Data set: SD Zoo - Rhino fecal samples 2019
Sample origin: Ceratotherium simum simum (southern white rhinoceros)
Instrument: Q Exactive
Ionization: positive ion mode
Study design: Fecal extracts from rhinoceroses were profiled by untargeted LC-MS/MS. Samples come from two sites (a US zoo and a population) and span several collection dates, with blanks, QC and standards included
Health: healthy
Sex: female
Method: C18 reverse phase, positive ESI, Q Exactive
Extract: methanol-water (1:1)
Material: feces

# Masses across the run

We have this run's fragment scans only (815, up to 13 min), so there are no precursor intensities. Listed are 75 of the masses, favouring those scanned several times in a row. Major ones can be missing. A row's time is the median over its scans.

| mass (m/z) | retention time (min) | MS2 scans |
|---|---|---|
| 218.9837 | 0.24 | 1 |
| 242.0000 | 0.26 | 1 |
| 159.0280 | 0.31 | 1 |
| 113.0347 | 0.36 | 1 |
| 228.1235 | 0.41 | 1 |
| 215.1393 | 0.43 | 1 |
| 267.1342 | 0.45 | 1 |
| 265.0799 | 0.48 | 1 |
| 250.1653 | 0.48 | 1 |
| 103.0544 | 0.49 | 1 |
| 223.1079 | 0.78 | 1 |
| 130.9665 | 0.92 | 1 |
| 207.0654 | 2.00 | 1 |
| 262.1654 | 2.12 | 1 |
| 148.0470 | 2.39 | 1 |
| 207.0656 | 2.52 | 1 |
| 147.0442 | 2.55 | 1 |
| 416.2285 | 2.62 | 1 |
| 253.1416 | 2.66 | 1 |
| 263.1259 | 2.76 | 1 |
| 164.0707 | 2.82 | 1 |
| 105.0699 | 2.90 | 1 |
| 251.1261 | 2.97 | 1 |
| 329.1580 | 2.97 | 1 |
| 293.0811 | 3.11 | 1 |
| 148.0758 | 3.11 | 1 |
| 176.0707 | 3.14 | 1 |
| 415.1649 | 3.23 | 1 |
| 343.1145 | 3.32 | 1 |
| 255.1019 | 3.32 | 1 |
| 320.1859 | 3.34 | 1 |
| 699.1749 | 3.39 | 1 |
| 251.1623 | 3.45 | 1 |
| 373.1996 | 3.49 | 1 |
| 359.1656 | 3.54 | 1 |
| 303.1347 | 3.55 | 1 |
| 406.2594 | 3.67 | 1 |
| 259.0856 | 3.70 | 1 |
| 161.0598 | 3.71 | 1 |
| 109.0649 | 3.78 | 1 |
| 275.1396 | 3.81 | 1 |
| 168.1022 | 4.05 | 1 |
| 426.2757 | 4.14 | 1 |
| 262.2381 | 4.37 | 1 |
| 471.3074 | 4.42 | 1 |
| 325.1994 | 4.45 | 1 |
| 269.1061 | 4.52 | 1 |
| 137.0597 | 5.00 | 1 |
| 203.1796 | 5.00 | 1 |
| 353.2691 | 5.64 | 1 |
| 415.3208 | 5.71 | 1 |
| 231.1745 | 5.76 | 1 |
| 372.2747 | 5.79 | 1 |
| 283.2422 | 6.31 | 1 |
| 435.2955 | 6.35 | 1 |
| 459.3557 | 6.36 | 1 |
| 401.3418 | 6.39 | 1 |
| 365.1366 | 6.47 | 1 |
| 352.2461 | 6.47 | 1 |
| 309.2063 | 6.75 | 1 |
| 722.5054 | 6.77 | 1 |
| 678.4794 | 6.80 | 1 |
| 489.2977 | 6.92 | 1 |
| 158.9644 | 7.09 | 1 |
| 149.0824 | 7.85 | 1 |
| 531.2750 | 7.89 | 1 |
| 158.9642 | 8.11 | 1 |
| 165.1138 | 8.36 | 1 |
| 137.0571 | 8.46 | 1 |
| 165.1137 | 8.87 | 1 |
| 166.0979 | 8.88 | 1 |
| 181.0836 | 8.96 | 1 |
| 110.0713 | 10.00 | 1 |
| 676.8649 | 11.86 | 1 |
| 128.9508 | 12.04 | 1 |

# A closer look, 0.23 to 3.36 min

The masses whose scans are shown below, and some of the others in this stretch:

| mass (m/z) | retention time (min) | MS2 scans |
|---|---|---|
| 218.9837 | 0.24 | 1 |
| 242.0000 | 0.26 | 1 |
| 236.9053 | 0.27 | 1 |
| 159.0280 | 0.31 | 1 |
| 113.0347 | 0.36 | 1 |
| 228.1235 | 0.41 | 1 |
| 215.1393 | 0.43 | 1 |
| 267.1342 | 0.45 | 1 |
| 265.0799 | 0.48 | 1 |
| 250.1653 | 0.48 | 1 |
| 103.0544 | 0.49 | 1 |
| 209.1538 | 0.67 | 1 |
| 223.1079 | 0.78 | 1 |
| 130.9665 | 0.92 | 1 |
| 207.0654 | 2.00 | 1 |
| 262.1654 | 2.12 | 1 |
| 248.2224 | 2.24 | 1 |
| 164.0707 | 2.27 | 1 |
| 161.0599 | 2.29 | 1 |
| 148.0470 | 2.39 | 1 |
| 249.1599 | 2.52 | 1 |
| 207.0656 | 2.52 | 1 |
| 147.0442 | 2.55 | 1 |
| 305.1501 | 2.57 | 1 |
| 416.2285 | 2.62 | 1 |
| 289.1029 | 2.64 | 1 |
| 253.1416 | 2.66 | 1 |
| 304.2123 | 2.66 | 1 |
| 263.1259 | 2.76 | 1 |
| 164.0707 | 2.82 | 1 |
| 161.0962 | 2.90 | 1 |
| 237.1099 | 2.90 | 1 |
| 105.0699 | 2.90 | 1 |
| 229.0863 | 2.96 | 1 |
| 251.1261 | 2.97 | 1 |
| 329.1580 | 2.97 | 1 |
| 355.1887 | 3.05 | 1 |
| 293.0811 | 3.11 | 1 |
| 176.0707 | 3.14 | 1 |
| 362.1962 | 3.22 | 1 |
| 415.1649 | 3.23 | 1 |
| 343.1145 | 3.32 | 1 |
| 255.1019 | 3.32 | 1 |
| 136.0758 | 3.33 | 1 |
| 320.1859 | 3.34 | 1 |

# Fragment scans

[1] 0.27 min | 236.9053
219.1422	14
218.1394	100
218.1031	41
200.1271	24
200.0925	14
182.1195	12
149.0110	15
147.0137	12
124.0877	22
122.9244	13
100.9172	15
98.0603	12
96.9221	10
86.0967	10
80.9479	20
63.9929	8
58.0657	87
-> Formula: undetermined. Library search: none.

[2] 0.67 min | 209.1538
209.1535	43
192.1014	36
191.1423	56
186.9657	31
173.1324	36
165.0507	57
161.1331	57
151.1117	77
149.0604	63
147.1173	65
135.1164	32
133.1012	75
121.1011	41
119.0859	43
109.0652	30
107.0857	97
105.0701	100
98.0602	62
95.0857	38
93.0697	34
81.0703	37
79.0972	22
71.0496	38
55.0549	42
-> Ion C13H21O2+, likely [M+H]+ of C13H20O2; structure open. Likely class: Prenol lipids.
Structure candidates for C13H20O2 [M+H]+, most likely first: 0.06 CC(=O)C=CC12OC1(C)CCCC2(C)C; 0.04 hydroxy-beta-ionone, CC(=O)C=CC1=C(C)CC(O)CC1(C)C; 0.90 not listed
Peak formulas, by exact mass: 209.1535: C13H21O2+ (precursor); 173.1324: C13H17+ loss of 2 H2O; 161.1331: C12H17+ loss of CH4O2; 151.1117: C10H15O+ loss of C3H6O; 147.1173: C11H15+ loss of C2H6O2; 135.1164: C10H15+ loss of C3H6O2; 133.1012: C10H13+ loss of C3H8O2; 121.1011: C9H13+ loss of C4H8O2; 119.0859: C9H11+ loss of C4H10O2; 109.0652: C7H9O+ loss of C6H12O; 107.0857: C8H11+ loss of C5H10O2; 105.0701: C8H9+ loss of C5H12O2; 95.0857: C7H11+ loss of C6H10O2; 93.0697: C7H9+ loss of C6H12O2; 81.0703: C6H9+ loss of C7H12O2; 71.0496: C4H7O+ loss of C9H14O; 55.0549: C4H7+ loss of C9H14O2

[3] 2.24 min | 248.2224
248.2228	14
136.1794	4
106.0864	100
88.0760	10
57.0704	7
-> Tentative composition C13H30NO3+.
Peak formulas, by exact mass: 248.2228: C13H30NO3+ (precursor); 106.0864: C4H12NO2+ loss of C9H18O; 88.0760: C4H10NO+ loss of C9H20O2; 57.0704: C4H9+ loss of C9H21NO3

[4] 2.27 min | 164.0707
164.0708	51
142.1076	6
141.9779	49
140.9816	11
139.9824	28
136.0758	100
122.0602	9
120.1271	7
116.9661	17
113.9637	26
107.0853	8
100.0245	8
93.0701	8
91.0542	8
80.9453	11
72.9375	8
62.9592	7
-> Ion formula C9H10NO2+; adduct and structure open. Another ion of the same compound would help confirm this.

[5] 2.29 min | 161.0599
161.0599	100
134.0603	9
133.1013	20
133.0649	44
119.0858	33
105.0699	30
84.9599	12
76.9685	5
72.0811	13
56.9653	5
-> Ion formula C10H9O2+; adduct and structure open.

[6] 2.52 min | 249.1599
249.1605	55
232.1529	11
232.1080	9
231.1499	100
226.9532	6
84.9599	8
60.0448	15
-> Tentative composition C14H21N2O2+.
Peak formulas, by exact mass: 249.1605: C14H21N2O2+ (precursor); 231.1499: C14H19N2O+ loss of H2O; 60.0448: C2H6NO+ loss of C12H15NO

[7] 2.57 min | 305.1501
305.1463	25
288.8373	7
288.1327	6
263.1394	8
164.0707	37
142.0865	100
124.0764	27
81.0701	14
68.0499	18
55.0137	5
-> Tentative composition C16H21N2O4+. Another ion of the same compound would help confirm this.
Peak formulas, by exact mass: 263.1394: C14H19N2O3+ loss of C2H2O; 164.0707: C9H10NO2+ loss of C7H11NO2; 142.0865: C7H12NO2+ loss of C9H9NO2; 124.0764: C7H10NO+ loss of C9H11NO3; 81.0701: C6H9+; 68.0499: C4H6N+

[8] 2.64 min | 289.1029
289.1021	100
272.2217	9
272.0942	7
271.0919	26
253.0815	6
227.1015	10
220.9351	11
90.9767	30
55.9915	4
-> Precursor loses H2O to 271.0919, 2 H2O to 253.0815. Formula: undetermined. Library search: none.

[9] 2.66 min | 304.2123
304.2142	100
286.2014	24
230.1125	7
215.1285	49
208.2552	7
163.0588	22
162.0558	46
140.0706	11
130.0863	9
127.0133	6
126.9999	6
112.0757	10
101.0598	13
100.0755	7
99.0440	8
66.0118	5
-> Precursor loses H2O to 286.2014. By mass alone: 130.0863 C6H12NO2+, 112.0757 C6H10NO+, 101.0598 C5H9O2+, 100.0755 C5H10NO+, 99.0440 C5H7O2+. Formula: undetermined. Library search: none.

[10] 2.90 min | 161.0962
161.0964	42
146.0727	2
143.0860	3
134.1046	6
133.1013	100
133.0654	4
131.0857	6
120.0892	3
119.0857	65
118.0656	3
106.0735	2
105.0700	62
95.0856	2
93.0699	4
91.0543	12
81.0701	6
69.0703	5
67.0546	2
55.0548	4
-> Ion formula C11H13O+; adduct and structure open.
Structure candidates for C11H14O2 [M+H-H2O]+, most likely first: 0.08 2-hydroxy-2-methyl-5,6,7,8-tetrahydronaphthalen-1-one, CC1(O)C=CC2=C(CCCC2)C1=O; 0.06 5-(cyclopenten-1-yl)-4-hydroxy-4-methylcyclopent-2-en-1-one, CC1(O)C=CC(=O)C1C1=CCCC1; 0.86 not listed
Peak formulas, by exact mass: 161.0964: C11H13O+ (precursor); 133.1013: C10H13+ loss of CO; 133.0654: C9H9O+ loss of C2H4; 131.0857: C10H11+ loss of CH2O; 119.0857: C9H11+ loss of C2H2O; 105.0700: C8H9+ loss of C3H4O; 93.0699: C7H9+ loss of C4H4O; 91.0543: C7H7+ loss of C4H6O; 81.0701: C6H9+ loss of C5H4O; 69.0703: C5H9+ loss of C6H4O

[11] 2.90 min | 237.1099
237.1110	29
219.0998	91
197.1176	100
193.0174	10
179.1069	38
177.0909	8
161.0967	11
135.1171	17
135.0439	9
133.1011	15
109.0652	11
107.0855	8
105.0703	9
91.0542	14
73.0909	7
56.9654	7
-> Ion formula C11H18NaO4+; adduct and structure open. Another ion of the same compound would help confirm this.
Peak formulas, by exact mass: 237.1110: C11H18NaO4+ (precursor); 219.0998: C11H16NaO3+ loss of H2O; 197.1176: C11H17O3+ loss of HNaO; 179.1069: C11H15O2+; 177.0909: C11H13O2+; 161.0967: C11H13O+; 135.1171: C10H15+ loss of CH3NaO4; 135.0439: C8H7O2+; 133.1011: C10H13+; 109.0652: C7H9O+ loss of C4H9NaO3; 107.0855: C8H11+ loss of C3H7NaO4; 105.0703: C8H9+; 91.0542: C7H7+

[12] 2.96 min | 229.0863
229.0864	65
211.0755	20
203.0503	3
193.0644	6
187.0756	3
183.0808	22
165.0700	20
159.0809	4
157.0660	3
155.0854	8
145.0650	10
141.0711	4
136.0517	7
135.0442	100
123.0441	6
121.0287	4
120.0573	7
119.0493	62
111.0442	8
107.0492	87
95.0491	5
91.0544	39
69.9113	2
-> Ion formula C14H13O3+; adduct and structure open. Likely class: Stilbenes.
Peak formulas, by exact mass: 229.0864: C14H13O3+ (precursor); 211.0755: C14H11O2+ loss of H2O; 193.0644: C14H9O+ loss of 2 H2O; 183.0808: C13H11O+ loss of CH2O2; 165.0700: C13H9+ loss of CH2O2 + H2O; 159.0809: C11H11O+ loss of C3H2O2; 155.0854: C12H11+ loss of C2H2O3; 145.0650: C10H9O+ loss of C4H4O2; 135.0442: C8H7O2+ loss of C6H6O; 123.0441: C7H7O2+ loss of C7H6O; 121.0287: C7H5O2+ loss of C7H8O; 119.0493: C8H7O+ loss of C6H6O2; 111.0442: C6H7O2+ loss of C8H6O; 107.0492: C7H7O+ loss of C7H6O2; 95.0491: C6H7O+ loss of C8H6O2; 91.0544: C7H7+ loss of C7H6O3

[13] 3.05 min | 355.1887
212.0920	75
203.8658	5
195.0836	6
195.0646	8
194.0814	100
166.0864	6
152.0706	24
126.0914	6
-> By mass alone: 152.0706 C8H10NO2+, 126.0914 C7H12NO+. Formula: undetermined. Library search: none.

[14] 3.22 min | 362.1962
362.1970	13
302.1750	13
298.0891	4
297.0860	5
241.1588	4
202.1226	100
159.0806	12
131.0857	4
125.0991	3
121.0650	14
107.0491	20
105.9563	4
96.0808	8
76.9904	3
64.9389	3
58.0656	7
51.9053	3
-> Tentative composition C20H28NO5+. Another ion of the same compound would help confirm this.
Peak formulas, by exact mass: 362.1970: C20H28NO5+ (precursor); 302.1750: C18H24NO3+ loss of C2H4O2; 241.1588: C17H21O+ loss of C3H7NO4; 202.1226: C13H16NO+ loss of C7H12O4; 159.0806: C11H11O+; 121.0650: C8H9O+; 107.0491: C7H7O+; 96.0808: C6H10N+; 58.0656: C3H8N+

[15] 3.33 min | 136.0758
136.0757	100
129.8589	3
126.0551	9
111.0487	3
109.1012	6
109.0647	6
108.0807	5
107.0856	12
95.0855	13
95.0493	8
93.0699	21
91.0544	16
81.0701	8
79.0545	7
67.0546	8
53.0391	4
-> Ion formula C8H10NO+; adduct and structure open.
Peak formulas, by exact mass: 136.0757: C8H10NO+ (precursor); 109.0647: C7H9O+ loss of HCN; 108.0807: C7H10N+ loss of CO; 95.0493: C6H7O+ loss of C2H3N; 93.0699: C7H9+ loss of HNCO; 91.0544: C7H7+ loss of CH3NO; 81.0701: C6H9+ loss of C2HNO; 79.0545: C6H7+ loss of C2H3NO; 67.0546: C5H7+ loss of C3H3NO; 53.0391: C4H5+ loss of C4H5NO

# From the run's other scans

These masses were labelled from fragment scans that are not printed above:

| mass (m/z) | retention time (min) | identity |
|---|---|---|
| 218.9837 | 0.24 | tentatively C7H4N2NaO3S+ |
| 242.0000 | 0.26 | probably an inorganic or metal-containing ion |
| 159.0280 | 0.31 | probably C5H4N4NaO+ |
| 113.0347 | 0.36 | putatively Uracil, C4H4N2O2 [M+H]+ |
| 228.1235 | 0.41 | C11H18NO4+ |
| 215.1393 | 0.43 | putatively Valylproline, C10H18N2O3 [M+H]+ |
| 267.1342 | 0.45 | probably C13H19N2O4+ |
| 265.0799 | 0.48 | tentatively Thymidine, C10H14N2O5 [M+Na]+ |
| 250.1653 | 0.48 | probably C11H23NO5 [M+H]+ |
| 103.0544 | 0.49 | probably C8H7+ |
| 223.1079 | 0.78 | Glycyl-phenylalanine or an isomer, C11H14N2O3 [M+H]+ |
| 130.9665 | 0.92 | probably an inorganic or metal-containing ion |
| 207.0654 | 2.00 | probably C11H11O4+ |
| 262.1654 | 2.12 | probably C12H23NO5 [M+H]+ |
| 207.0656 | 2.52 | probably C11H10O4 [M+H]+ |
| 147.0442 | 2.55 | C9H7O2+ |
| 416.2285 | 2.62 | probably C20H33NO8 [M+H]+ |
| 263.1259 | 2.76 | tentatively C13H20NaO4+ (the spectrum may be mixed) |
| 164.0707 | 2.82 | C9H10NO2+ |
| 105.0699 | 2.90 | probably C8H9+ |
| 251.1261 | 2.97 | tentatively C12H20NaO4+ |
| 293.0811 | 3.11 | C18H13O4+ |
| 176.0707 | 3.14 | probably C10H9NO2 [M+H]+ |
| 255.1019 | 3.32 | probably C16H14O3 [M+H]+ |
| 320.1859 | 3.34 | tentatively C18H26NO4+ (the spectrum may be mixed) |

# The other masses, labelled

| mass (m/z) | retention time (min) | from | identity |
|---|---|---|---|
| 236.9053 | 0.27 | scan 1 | no label |
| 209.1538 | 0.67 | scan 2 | probably C13H20O2 [M+H]+ |
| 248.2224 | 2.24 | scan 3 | tentatively C13H30NO3+ |
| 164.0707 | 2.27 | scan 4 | probably C9H10NO2+ |
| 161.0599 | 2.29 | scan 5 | probably C10H9O2+ |
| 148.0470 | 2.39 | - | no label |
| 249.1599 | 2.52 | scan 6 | tentatively C14H21N2O2+ |
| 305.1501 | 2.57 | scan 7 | tentatively C16H21N2O4+ |
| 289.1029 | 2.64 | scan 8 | no label |
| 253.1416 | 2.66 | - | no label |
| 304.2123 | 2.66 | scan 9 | no label |
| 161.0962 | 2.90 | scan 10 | C11H13O+ |
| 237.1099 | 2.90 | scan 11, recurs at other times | probably C11H18NaO4+ (perhaps background, or a peak's tail) |
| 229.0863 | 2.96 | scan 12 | C14H13O3+ |
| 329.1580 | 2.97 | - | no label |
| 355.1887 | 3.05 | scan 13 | no label |
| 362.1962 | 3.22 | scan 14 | tentatively C20H28NO5+ |
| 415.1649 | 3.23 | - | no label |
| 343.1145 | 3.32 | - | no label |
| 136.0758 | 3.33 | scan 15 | C8H10NO+ |